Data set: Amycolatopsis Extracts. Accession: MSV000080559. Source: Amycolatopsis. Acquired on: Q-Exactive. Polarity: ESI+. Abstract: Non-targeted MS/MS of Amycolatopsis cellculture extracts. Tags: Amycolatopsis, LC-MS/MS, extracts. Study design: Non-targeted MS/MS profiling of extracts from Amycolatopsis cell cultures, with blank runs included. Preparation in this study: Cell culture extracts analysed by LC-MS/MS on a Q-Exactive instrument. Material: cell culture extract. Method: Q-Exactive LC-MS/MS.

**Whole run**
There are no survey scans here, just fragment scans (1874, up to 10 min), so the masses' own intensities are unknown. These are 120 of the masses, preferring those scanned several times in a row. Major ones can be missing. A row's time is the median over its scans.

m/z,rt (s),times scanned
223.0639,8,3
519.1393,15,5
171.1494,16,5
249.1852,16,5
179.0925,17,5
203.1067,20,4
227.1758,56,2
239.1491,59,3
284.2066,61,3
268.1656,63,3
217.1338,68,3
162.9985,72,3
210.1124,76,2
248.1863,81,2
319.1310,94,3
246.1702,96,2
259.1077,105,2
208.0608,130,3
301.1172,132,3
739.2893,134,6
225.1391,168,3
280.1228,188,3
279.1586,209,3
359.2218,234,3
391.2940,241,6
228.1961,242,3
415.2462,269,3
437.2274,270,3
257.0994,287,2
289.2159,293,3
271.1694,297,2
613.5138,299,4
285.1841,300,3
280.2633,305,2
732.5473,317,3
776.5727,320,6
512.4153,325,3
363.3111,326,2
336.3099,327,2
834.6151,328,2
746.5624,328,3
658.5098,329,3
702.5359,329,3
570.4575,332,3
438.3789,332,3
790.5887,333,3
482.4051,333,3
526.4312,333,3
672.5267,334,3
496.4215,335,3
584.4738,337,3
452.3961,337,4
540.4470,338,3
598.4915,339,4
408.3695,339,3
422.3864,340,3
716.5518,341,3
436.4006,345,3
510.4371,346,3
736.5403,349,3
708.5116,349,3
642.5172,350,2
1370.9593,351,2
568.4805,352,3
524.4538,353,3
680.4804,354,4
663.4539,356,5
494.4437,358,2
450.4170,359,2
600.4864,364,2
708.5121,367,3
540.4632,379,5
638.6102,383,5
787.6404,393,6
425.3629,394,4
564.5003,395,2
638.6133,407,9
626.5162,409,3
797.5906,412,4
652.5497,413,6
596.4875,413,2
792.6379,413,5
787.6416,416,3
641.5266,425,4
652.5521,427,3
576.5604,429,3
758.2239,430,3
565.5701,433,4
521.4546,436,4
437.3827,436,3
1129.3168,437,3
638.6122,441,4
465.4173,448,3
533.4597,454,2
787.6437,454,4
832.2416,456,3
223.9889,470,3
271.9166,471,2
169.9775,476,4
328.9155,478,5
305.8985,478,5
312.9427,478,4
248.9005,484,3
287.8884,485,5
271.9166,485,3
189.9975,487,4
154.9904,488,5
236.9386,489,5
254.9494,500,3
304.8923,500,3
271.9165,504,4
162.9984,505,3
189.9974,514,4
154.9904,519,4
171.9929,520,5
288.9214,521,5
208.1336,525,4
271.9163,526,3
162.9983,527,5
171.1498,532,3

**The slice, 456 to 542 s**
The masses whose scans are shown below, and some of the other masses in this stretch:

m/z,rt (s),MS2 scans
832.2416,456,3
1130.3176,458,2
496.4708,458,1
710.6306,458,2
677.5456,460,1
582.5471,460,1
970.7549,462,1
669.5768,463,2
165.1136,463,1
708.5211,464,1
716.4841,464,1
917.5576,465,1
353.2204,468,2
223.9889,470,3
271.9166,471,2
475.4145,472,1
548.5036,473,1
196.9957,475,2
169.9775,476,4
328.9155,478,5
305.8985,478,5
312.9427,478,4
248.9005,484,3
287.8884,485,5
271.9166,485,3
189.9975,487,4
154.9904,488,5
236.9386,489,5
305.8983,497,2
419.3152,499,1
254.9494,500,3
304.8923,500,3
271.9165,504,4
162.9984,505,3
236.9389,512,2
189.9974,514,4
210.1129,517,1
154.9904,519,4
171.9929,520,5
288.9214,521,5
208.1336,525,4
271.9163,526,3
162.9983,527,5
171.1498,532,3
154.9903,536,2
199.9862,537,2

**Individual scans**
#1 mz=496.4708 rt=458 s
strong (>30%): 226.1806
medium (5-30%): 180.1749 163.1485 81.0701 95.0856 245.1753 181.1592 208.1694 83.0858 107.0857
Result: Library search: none. Tentative formulas, best first: C31H62NO3+ 0.37. Fragments with one fitting formula: 163.1485 C12H19+, 107.0857 C8H11+, 95.0856 C7H11+, 83.0858 C6H11+, 81.0701 C6H9+.

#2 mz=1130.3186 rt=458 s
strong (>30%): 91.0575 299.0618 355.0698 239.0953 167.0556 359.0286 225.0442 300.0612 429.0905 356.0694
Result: Reads as siloxane background ion.

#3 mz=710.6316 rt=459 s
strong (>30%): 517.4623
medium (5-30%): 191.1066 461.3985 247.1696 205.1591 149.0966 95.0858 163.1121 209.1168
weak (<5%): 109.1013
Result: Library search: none. Formula: undetermined. Fragments with one fitting formula: 163.1121 C11H15O+, 149.0966 C10H13O+, 95.0858 C7H11+.

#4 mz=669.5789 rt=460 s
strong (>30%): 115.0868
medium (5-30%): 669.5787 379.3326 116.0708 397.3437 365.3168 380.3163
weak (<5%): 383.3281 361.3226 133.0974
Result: Ion C39H77N2O6+, likely [M+H]+ of C39H76N2O6; structure open. Likely class: Carboxylic acids and derivatives.
Peaks: 669.5787 = C39H77N2O6+ (precursor); 397.3437 = C23H45N2O3+; 383.3281 = C22H43N2O3+; 380.3163 = C23H42NO3+; 379.3326 = C23H43N2O2+; 365.3168 = C22H41N2O2+; 361.3226 = C23H41N2O+; 116.0708 = C5H10NO2+; 115.0868 = C5H11N2O+
Chance of each structure for C39H76N2O6 [M+H]+: CCCCCCCCCCCCCCCC(CC(=O)NC(CCCN)C(=O)O)OC(=O)CC(O)CCCCCCCCCCCCC (in silico): 0.06; CC(C)CCCCCCCCCCCC(O)CC(=O)OC(CCCCCCCCCCCC(C)C)CC(=O)NC(CCCN)C(=O)O (in silico): 0.04; something else: 0.90

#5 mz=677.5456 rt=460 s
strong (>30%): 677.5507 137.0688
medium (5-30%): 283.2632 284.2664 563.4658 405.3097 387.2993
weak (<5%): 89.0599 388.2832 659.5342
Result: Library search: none. Tentative formulas, best first: C40H73N2O6+ 0.62. If right, neutral C40H72N2O6, [M+H]+. Under C40H73N2O6+: fragments: 563.4658 C35H63O5+, 388.2832 C24H38NO3+, 387.2993 C24H39N2O2+, 283.2632 C18H35O2+.

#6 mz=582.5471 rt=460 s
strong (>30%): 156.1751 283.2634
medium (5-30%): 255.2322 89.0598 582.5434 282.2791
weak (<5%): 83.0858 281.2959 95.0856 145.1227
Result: Ion formula probably C36H72NO4+.
Peaks: 582.5434 = C36H72NO4+ (precursor); 283.2634 = C18H35O2+; 282.2791 = C18H36NO+; 255.2322 = C16H31O2+; 156.1751 = C10H22N+; 83.0858 = C6H11+

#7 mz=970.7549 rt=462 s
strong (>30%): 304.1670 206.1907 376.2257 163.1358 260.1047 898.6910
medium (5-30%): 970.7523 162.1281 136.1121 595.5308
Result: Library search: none. Formula: undetermined. Fragments with one fitting formula: 162.1281 C11H16N+, 136.1121 C9H14N+.

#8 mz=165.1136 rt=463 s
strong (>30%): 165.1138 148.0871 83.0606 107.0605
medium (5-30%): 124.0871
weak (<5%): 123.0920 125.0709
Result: Ion formula C8H13N4+; adduct and structure open.
Peaks: 165.1138 = C8H13N4+ (precursor); 148.0871 = C8H10N3+ (NH3 lost); 124.0871 = C6H10N3+ (C2H3N lost); 107.0605 = C6H7N2+ (C2H6N2 lost); 83.0606 = C4H7N2+ (C4H6N2 lost)

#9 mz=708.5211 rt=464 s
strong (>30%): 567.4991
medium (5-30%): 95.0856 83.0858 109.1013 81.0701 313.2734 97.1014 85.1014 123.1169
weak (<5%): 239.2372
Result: Ion formula C37H75NO9P+; adduct and structure open. Likely class: Glycerophospholipids.
Peaks: 567.4991 = C35H67O5+; 313.2734 = C19H37O3+; 123.1169 = C9H15+; 109.1013 = C8H13+; 97.1014 = C7H13+; 95.0856 = C7H11+; 85.1014 = C6H13+; 83.0858 = C6H11+; 81.0701 = C6H9+

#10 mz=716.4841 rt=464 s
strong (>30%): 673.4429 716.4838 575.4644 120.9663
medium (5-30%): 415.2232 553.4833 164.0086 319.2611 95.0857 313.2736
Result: Ion C36H72NNaO9P+, likely [M+Na]+ of C36H72NO9P; structure open. Likely class: Glycerophospholipids.
Peaks: 716.4838 = C36H72NNaO9P+ (precursor); 673.4429 = C34H67NaO9P+ (C2H5N lost); 575.4644 = C34H64NaO5+; 415.2232 = C19H37NaO6P+; 319.2611 = C19H36NaO2+; 313.2736 = C19H37O3+; 164.0086 = C2H8NNaO4P+; 95.0857 = C7H11+

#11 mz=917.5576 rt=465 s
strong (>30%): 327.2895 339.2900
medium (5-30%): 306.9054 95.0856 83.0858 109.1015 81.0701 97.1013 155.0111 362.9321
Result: Ion formula probably C44H87O15P2+.
Peaks: 339.2900 = C21H39O3+; 327.2895 = C20H39O3+; 155.0111 = C3H8O5P+; 109.1015 = C8H13+; 97.1013 = C7H13+; 95.0856 = C7H11+; 83.0858 = C6H11+; 81.0701 = C6H9+

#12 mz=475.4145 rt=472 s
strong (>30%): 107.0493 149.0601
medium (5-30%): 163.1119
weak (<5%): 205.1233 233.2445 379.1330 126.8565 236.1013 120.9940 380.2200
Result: Tentatively octadecyl 3-(3-tert-butyl-4-hydroxyphenyl)propanoate, CCCCCCCCCCCCCCCCCCOC(=O)CCc1ccc(O)c(C(C)(C)C)c1 or a related isomer (C31H54O3, [M+H]+). Likely class: Fatty Acyls.
Peaks: 163.1119 = C11H15O+; 149.0601 = C9H9O2+; 107.0493 = C7H7O+
Chance of each structure for C31H54O3 [M+H]+: octadecyl 3-(3-tert-butyl-4-hydroxyphenyl)propanoate, CCCCCCCCCCCCCCCCCCOC(=O)CCc1ccc(O)c(C(C)(C)C)c1: 0.50; tetradecyl 3-(3,5-ditert-butyl-4-hydroxyphenyl)propanoate, CCCCCCCCCCCCCCOC(=O)CCc1cc(C(C)(C)C)c(O)c(C(C)(C)C)c1: 0.04; something else: 0.46

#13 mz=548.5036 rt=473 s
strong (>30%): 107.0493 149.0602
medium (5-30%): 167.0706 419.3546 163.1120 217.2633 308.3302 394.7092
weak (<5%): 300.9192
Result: [M+NH4]+ of C35H62O3: Irganox 1076, CCCCCCCCCCCCCCCCCCOC(=O)CCc1cc(C(C)(C)C)c(O)c(C(C)(C)C)c1, or an isomer much like it. Likely class: Fatty Acyls.
Peaks: 419.3546 = C27H47O3+; 308.3302 = C21H42N+; 167.0706 = C9H11O3+; 163.1120 = C11H15O+; 149.0602 = C9H9O2+; 107.0493 = C7H7O+
Chance of each structure for C35H62O3 [M+NH4]+: Irganox 1076, CCCCCCCCCCCCCCCCCCOC(=O)CCc1cc(C(C)(C)C)c(O)c(C(C)(C)C)c1: 0.40; something else: 0.60

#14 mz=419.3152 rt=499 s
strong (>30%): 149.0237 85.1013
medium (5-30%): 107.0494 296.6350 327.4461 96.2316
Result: [M+H]+ of C26H42O4; probably Diisononyl phthalate, CC(C)CCCCCCOC(=O)c1ccccc1C(=O)OCCCCCCC(C)C or a near isomer. Likely class: Benzene and substituted derivatives.
Peaks: 149.0237 = C8H5O3+; 107.0494 = C7H7O+; 85.1013 = C6H13+
Chance of each structure for C26H42O4 [M+H]+: Diisononyl phthalate, CC(C)CCCCCCOC(=O)c1ccccc1C(=O)OCCCCCCC(C)C: 0.41; Dinonyl phthalate, CCCCCCCCCOC(=O)c1ccccc1C(=O)OCCCCCCCCC: 0.07; Octyl decyl phthalate, CCCCCCCCCCOC(=O)c1ccccc1C(=O)OCCCCCCCC: 0.04; 2-(15-methylheptadecoxycarbonyl)benzoic acid, CCC(C)CCCCCCCCCCCCCCOC(=O)c1ccccc1C(=O)O: 0.04; bis(2-ethylheptyl) benzene-1,2-dicarboxylate, CCCCCC(CC)COC(=O)c1ccccc1C(=O)OCC(CC)CCCCC: 0.03; something else: 0.41

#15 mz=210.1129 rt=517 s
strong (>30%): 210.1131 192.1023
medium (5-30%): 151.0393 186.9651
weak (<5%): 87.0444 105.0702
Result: Ion formula C11H16NO3+; adduct and structure open.
Peaks: 210.1131 = C11H16NO3+ (precursor); 192.1023 = C11H14NO2+ (H2O lost); 151.0393 = C8H7O3+ (C3H9N lost); 105.0702 = C8H9+; 87.0444 = C4H7O2+

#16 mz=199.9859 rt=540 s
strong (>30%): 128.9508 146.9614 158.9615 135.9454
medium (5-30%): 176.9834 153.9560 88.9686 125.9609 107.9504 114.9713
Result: Reads as inorganic or metal-containing ion.

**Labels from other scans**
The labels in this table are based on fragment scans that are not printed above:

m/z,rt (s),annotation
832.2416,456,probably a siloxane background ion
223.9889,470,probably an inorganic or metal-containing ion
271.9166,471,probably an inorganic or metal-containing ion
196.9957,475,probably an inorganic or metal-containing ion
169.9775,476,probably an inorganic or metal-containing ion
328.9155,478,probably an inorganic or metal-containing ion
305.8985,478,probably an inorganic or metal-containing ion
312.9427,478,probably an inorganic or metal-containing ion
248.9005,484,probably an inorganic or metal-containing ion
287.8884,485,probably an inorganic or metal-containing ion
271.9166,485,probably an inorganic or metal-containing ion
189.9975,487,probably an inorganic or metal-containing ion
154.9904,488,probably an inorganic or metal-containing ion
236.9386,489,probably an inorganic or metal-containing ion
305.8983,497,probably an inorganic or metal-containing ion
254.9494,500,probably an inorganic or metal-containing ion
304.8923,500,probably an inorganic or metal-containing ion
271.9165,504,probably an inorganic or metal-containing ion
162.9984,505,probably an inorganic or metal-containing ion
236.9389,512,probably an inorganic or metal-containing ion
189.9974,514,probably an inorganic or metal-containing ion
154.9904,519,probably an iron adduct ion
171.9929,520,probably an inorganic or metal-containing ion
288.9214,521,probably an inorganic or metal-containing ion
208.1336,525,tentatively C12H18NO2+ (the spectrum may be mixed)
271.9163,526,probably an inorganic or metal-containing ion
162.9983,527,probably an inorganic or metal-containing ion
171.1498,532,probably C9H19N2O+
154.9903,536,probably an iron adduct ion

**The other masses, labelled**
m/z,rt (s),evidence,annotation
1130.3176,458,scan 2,probably a siloxane background ion
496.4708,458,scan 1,unassigned
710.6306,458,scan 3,unassigned
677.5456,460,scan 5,unassigned
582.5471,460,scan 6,tentatively C36H72NO4+
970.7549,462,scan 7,unassigned
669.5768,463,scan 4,probably C39H76N2O6 [M+H]+
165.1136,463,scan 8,C8H13N4+
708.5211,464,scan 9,C37H75NO9P+
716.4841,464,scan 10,probably C36H72NO9P [M+Na]+
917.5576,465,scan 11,tentatively C44H87O15P2+
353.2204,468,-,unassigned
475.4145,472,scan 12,"tentatively octadecyl 3-(3-tert-butyl-4-hydroxyphenyl)propanoate or an isomer, C31H54O3 [M+H]+, usually a lab contaminant"
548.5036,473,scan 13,"Irganox 1076 or an isomer, C35H62O3 [M+NH4]+, usually a lab contaminant"
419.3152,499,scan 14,"likely Diisononyl phthalate or an isomer, C26H42O4 [M+H]+, usually a lab contaminant"
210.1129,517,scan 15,C11H16NO3+
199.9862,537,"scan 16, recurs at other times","probably an inorganic or metal-containing ion (perhaps background, or a peak's tail)"